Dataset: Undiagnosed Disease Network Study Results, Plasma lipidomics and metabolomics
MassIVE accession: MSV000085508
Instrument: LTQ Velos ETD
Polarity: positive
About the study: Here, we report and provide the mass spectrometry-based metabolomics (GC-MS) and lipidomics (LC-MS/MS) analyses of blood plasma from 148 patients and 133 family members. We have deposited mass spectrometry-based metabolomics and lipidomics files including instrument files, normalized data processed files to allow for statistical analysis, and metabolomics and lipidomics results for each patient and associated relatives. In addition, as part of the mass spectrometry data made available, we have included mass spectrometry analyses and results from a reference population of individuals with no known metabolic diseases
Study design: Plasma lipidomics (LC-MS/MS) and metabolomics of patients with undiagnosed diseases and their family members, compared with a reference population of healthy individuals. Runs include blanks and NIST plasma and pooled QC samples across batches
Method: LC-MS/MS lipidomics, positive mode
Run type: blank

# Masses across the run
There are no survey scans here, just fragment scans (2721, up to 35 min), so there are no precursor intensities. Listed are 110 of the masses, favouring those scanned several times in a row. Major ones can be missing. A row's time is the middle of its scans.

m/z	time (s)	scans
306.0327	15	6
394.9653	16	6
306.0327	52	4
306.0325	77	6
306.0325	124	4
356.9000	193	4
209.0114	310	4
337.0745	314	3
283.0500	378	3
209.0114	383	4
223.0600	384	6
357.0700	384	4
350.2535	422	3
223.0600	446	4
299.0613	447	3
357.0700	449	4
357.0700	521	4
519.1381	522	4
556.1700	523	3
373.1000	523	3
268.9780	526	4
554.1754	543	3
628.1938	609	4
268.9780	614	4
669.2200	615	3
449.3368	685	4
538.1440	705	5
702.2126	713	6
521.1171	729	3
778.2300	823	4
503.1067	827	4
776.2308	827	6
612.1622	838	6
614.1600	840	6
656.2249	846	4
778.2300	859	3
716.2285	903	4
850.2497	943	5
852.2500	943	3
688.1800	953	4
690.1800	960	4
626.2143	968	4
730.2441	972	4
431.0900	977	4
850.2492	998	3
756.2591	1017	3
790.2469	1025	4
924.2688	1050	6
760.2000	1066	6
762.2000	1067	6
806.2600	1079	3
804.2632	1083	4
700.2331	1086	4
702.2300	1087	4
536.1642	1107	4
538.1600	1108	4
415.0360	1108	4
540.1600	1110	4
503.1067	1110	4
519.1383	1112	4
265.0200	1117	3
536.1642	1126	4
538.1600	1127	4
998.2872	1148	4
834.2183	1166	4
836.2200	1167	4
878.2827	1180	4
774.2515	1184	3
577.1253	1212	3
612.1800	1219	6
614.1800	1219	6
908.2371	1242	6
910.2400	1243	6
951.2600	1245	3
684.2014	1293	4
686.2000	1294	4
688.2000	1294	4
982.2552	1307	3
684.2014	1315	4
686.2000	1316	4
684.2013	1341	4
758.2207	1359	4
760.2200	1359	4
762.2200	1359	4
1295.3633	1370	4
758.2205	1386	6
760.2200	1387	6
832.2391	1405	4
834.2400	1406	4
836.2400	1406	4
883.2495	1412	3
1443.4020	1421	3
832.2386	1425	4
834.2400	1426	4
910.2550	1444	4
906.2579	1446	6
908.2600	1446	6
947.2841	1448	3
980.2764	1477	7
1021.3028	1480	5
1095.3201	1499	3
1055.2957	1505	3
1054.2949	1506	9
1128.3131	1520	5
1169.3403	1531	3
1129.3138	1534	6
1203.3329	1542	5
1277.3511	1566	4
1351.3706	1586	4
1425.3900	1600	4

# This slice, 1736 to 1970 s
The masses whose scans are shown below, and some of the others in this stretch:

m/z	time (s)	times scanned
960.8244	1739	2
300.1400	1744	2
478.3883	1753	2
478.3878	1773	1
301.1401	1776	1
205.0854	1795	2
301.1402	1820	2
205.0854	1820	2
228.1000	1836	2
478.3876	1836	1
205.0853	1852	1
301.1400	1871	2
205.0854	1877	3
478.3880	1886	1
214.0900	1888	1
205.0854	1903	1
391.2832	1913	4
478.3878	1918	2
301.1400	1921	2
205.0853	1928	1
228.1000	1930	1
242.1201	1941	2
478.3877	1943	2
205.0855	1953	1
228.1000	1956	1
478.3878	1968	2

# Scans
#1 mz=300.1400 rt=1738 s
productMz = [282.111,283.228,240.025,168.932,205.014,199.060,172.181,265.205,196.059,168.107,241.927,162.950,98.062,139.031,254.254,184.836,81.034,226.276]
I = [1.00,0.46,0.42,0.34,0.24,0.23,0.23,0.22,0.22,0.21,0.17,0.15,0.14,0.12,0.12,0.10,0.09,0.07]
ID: Fragments with one fitting formula: 81.034 C5H5O+. No formula scored well. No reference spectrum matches.

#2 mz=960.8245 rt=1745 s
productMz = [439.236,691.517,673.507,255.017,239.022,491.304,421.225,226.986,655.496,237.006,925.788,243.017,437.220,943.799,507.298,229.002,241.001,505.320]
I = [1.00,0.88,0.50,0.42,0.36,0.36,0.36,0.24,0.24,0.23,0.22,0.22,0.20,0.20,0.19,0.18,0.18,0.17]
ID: Neutral losses: NH3 to 943.799, H2O + NH3 to 925.788. No formula scored well. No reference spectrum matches.

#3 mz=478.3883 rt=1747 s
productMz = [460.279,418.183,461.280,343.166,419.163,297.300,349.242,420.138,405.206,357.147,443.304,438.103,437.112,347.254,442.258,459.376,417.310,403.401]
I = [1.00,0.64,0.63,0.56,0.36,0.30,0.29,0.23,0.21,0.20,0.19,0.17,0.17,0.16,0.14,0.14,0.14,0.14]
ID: Ion formula probably C29H52NO4+. A better scan would help confirm this. Some main peaks are unassigned, so the spectrum may be mixed.

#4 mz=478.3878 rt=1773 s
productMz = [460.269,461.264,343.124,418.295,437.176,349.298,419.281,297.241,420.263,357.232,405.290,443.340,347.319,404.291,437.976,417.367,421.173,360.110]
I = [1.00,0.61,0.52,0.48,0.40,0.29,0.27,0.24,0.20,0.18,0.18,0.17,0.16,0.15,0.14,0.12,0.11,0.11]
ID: Ion formula probably C29H52NO4+. A better scan would help confirm this. Some main peaks are unassigned, so the spectrum may be mixed.

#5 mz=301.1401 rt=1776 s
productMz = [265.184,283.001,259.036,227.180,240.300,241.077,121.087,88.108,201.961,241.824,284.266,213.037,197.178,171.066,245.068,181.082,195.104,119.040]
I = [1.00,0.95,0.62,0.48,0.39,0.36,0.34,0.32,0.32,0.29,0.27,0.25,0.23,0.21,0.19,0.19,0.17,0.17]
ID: Ion formula probably C16H22NaO4+. A better scan would help confirm this. Some main peaks are unassigned, so the spectrum may be mixed.

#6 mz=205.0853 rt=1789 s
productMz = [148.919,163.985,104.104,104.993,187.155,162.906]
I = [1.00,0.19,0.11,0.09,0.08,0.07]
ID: Ion formula C12H13O3+; adduct and structure open. A better scan would help confirm this. Some main peaks are unassigned, so the spectrum may be mixed.

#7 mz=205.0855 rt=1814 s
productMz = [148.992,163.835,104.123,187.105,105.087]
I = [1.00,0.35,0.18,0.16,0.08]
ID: Ion formula probably C12H13O3+. Some main peaks are unassigned, so the spectrum may be mixed.

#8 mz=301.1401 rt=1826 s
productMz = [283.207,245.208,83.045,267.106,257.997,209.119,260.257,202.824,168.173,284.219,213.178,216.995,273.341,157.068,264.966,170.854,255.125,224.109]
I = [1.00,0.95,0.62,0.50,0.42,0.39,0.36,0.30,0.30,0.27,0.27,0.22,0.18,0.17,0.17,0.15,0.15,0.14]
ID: Ion formula probably C16H22NaO4+. A better scan would help confirm this.

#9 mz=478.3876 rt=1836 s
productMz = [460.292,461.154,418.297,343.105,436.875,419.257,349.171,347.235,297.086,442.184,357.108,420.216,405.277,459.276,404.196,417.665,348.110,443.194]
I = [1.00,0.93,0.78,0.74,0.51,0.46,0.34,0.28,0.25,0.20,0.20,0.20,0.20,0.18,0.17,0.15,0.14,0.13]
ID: Ion formula probably C29H52NO4+. A better scan would help confirm this. Some main peaks are unassigned, so the spectrum may be mixed.

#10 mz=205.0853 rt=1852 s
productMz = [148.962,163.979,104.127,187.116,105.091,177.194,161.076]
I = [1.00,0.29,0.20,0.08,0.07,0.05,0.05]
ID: Ion formula probably C12H13O3+. A better scan would help confirm this. Some main peaks are unassigned, so the spectrum may be mixed.

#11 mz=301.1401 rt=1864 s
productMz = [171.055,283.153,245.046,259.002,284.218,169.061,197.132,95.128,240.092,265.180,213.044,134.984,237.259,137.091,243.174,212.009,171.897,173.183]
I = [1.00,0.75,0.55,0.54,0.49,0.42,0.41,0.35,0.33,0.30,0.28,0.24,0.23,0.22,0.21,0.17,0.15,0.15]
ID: Ion formula probably C16H22NaO4+. A better scan would help confirm this. Some main peaks are unassigned, so the spectrum may be mixed.

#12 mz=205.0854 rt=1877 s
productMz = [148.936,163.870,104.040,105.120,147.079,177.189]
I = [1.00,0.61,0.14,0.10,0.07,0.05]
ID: Ion formula probably C12H13O3+. A better scan would help confirm this. Some main peaks are unassigned, so the spectrum may be mixed.

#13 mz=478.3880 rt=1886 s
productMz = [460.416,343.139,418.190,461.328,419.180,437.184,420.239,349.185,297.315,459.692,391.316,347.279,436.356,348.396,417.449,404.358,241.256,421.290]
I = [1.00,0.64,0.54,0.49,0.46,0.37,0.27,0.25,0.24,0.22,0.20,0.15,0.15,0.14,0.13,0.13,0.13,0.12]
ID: Ion formula probably C29H52NO4+. A better scan would help confirm this. Some main peaks are unassigned, so the spectrum may be mixed.

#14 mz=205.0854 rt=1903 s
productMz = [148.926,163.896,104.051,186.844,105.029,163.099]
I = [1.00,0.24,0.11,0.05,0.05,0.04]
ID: Ion formula C12H13O3+; adduct and structure open. A better scan would help confirm this. Some main peaks are unassigned, so the spectrum may be mixed.

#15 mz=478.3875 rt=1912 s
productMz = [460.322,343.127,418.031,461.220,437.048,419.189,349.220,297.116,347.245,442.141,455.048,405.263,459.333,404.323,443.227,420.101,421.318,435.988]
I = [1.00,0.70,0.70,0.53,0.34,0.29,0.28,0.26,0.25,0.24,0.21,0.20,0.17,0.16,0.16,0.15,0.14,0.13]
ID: Ion formula probably C29H52NO4+. A better scan would help confirm this. Some main peaks are unassigned, so the spectrum may be mixed.

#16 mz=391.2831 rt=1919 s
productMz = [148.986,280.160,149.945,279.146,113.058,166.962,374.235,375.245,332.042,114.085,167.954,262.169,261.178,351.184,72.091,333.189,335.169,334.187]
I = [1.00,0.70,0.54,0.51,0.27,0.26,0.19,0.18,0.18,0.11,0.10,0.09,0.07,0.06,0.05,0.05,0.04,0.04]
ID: Ion formula probably C24H39O4+. A better scan would help confirm this. Some main peaks are unassigned, so the spectrum may be mixed.

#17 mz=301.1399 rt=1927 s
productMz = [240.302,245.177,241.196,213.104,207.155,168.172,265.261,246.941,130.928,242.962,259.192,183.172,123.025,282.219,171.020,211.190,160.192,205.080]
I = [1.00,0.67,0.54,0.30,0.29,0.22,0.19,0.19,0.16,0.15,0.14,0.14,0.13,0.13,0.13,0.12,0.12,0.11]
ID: Ion formula probably C16H22NaO4+. A better scan would help confirm this. Some main peaks are unassigned, so the spectrum may be mixed.

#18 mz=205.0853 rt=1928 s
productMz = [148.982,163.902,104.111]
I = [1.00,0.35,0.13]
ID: Ion formula probably C12H13O3+. A better scan would help confirm this. Some main peaks are unassigned, so the spectrum may be mixed.

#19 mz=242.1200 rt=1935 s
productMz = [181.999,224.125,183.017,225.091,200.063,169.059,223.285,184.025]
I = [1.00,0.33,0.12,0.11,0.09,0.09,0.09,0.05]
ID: Ion formula probably C12H20NO2S+. A better scan would help confirm this. Some main peaks are unassigned, so the spectrum may be mixed.

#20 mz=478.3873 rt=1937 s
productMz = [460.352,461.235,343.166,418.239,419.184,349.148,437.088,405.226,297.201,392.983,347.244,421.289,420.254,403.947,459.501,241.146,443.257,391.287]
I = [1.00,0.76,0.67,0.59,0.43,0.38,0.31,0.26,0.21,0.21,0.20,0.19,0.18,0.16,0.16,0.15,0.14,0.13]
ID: Ion formula probably C29H52NO4+. A better scan would help confirm this. Some main peaks are unassigned, so the spectrum may be mixed.

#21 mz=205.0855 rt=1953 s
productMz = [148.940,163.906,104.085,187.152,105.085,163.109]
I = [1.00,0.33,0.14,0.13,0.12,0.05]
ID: Ion formula probably C12H13O3+. Possibly formed in the source. Some main peaks are unassigned, so the spectrum may be mixed.

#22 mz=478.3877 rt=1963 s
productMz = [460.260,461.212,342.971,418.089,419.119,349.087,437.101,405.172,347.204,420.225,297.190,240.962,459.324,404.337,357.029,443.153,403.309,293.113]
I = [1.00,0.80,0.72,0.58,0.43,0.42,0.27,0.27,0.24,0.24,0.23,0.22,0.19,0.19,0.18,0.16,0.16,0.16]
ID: Ion formula probably C29H52NO4+. A better scan would help confirm this. Some main peaks are unassigned, so the spectrum may be mixed.

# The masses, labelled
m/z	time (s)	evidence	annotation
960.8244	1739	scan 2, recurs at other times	unknown (perhaps background, or a peak's tail)
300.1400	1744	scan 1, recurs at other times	unknown (perhaps background, or a peak's tail)
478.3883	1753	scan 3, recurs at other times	tentatively C29H52NO4+ (the spectrum may be mixed) (perhaps background, or a peak's tail)
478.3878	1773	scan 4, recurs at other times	tentatively C29H52NO4+ (the spectrum may be mixed) (perhaps background, or a peak's tail)
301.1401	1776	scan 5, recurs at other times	tentatively C16H22NaO4+ (the spectrum may be mixed) (perhaps background, or a peak's tail)
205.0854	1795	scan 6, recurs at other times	probably C12H13O3+ (the spectrum may be mixed) (perhaps background, or a peak's tail)
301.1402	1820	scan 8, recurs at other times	tentatively C16H22NaO4+ (perhaps background, or a peak's tail)
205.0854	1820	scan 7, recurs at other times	tentatively C12H13O3+ (the spectrum may be mixed) (perhaps background, or a peak's tail)
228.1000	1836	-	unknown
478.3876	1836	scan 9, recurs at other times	tentatively C29H52NO4+ (the spectrum may be mixed) (perhaps background, or a peak's tail)
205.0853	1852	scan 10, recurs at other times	tentatively C12H13O3+ (the spectrum may be mixed) (perhaps background, or a peak's tail)
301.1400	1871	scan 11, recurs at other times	tentatively C16H22NaO4+ (the spectrum may be mixed) (perhaps background, or a peak's tail)
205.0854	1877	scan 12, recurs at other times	tentatively C12H13O3+ (the spectrum may be mixed) (perhaps background, or a peak's tail)
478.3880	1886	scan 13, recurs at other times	tentatively C29H52NO4+ (the spectrum may be mixed) (perhaps background, or a peak's tail)
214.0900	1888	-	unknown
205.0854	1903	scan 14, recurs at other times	probably C12H13O3+ (the spectrum may be mixed) (perhaps background, or a peak's tail)
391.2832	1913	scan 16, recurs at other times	tentatively C24H39O4+ (the spectrum may be mixed) (perhaps background, or a peak's tail)
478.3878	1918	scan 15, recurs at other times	tentatively C29H52NO4+ (the spectrum may be mixed) (perhaps background, or a peak's tail)
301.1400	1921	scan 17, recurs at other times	tentatively C16H22NaO4+ (the spectrum may be mixed) (perhaps background, or a peak's tail)
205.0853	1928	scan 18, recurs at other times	tentatively C12H13O3+ (the spectrum may be mixed) (perhaps background, or a peak's tail)
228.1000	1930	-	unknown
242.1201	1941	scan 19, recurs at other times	tentatively C12H20NO2S+ (the spectrum may be mixed) (perhaps background, or a peak's tail)
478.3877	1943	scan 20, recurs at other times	tentatively C29H52NO4+ (the spectrum may be mixed) (perhaps background, or a peak's tail)
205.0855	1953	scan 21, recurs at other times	tentatively C12H13O3+ (the spectrum may be mixed) (perhaps background, or a peak's tail)
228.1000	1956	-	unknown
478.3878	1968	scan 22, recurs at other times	tentatively C29H52NO4+ (the spectrum may be mixed) (perhaps background, or a peak's tail)